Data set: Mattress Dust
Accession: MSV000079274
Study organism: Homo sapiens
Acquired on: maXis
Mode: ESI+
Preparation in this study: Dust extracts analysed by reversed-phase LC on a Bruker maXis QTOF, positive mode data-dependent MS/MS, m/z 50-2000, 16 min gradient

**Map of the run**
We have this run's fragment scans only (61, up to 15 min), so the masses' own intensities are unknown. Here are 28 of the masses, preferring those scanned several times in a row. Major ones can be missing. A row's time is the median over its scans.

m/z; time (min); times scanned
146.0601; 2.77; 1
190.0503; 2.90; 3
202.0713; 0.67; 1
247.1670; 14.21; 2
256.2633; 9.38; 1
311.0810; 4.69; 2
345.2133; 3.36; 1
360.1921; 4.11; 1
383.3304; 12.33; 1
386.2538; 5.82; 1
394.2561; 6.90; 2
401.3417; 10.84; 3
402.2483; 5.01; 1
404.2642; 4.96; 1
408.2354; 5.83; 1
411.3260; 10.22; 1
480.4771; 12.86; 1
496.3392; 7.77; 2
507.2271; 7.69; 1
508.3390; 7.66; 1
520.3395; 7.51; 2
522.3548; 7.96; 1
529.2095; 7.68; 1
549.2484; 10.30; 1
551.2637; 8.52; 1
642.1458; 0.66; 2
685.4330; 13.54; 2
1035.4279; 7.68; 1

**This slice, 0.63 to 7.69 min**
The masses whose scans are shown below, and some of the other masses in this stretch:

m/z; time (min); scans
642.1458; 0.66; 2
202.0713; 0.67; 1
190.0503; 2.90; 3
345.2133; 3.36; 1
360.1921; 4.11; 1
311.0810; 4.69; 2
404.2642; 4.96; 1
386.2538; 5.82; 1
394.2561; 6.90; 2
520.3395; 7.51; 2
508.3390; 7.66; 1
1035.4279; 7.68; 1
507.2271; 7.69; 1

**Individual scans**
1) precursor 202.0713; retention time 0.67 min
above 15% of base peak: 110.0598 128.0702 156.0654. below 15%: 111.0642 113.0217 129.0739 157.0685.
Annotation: Ion formula probably C8H12NO5+.
Assigned peaks:
- 110.0598 C6H8NO+
- 113.0217 C5H5O3+
- 128.0702 C6H10NO2+
- 156.0654 C7H10NO3+
Structure candidates for C8H11NO5 [M+H]+, most likely first:
- 1-(1-carboxyethyl)-5-oxopyrrolidine-2-carboxylic acid, CC(C(=O)O)N1C(=O)CCC1C(=O)O (0.14)
- 1-(1-carboxyethyl)-5-oxopyrrolidine-3-carboxylic acid, CC(C(=O)O)N1CC(C(=O)O)CC1=O (0.08)
- something else (0.78)

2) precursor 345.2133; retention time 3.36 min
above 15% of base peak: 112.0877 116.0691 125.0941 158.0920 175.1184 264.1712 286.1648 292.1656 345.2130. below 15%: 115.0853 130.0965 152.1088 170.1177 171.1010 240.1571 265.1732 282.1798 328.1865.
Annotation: C15H29N4O5+; most likely C15H28N4O5 as [M+H]+. No structure assigned. Class: Carboxylic acids and derivatives.
Assigned peaks:
- 112.0877 C5H10N3+
- 115.0853 C5H11N2O+
- 130.0965 C5H12N3O+
- 158.0920 C6H12N3O2+
- 170.1177 C9H16NO2+
- 171.1010 C9H15O3+
- 175.1184 C6H15N4O2+
- 264.1712 C14H22N3O2+
- 282.1798 C14H24N3O3+
- 286.1648 C14H24NO5+
- 292.1656 C15H22N3O3+
- 328.1865 C15H26N3O5+
- 345.2130 C15H29N4O5+ precursor
Structure candidates for C15H28N4O5 [M+H]+, most likely first:
- N=C(N)NCCCC(NC(=O)CCCCCCCC(=O)O)C(=O)O (in silico) (0.21)
- something else (0.79)

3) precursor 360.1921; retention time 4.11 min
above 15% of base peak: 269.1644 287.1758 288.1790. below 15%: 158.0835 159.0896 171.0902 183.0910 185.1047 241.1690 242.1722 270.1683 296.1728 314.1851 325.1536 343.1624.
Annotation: C19H26N3O4+; most likely C19H25N3O4 as [M+H]+. No structure assigned.
Assigned peaks:
- 171.0902 C11H11N2+
- 183.0910 C12H11N2+
- 241.1690 C16H21N2+
- 269.1644 C17H21N2O+
- 287.1758 C17H23N2O2+
- 314.1851 C18H24N3O2+
- 325.1536 C19H21N2O3+
- 343.1624 C19H23N2O4+

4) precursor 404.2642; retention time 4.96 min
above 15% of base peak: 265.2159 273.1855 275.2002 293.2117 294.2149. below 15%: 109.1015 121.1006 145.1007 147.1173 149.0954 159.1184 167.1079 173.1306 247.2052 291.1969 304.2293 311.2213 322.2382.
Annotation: Ion formula probably C20H38NO7+.
Assigned peaks:
- 109.1015 C8H13+
- 121.1006 C9H13+
- 145.1007 C11H13+
- 147.1173 C11H15+
- 149.0954 C10H13O+
- 159.1184 C12H15+
- 167.1079 C10H15O2+
- 173.1306 C13H17+
- 247.2052 C17H27O+
- 265.2159 C17H29O2+
- 273.1855 C18H25O2+
- 275.2002 C18H27O2+
- 291.1969 C18H27O3+
- 293.2117 C18H29O3+
- 304.2293 C19H30NO2+
- 311.2213 C18H31O4+
- 322.2382 C19H32NO3+

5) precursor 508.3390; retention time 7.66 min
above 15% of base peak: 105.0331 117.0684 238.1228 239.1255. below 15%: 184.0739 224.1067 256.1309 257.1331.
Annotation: Ranked ion formulas (unconfirmed): C25H51NO7P+ 0.50; C32H46NO4+ 0.13.

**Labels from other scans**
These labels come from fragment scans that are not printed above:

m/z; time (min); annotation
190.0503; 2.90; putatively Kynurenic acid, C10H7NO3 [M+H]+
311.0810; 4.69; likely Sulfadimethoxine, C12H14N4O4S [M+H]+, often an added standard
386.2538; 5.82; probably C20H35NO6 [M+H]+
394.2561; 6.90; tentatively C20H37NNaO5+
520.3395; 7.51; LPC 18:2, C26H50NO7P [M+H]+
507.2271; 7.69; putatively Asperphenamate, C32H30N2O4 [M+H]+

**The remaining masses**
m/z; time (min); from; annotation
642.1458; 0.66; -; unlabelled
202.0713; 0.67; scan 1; tentatively C8H12NO5+
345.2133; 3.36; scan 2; probably C15H28N4O5 [M+H]+
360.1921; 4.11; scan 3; probably C19H25N3O4 [M+H]+
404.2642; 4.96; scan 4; tentatively C20H38NO7+
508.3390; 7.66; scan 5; unlabelled
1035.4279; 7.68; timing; probably [2M+Na]+ of the molecule that gives 507.2271 (putatively Asperphenamate)

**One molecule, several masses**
- At 7.69 min, 2 masses probably come from one molecule, putatively Asperphenamate (C32H30N2O4): 507.2271 [M+H]+ and 1035.4279 [2M+Na]+.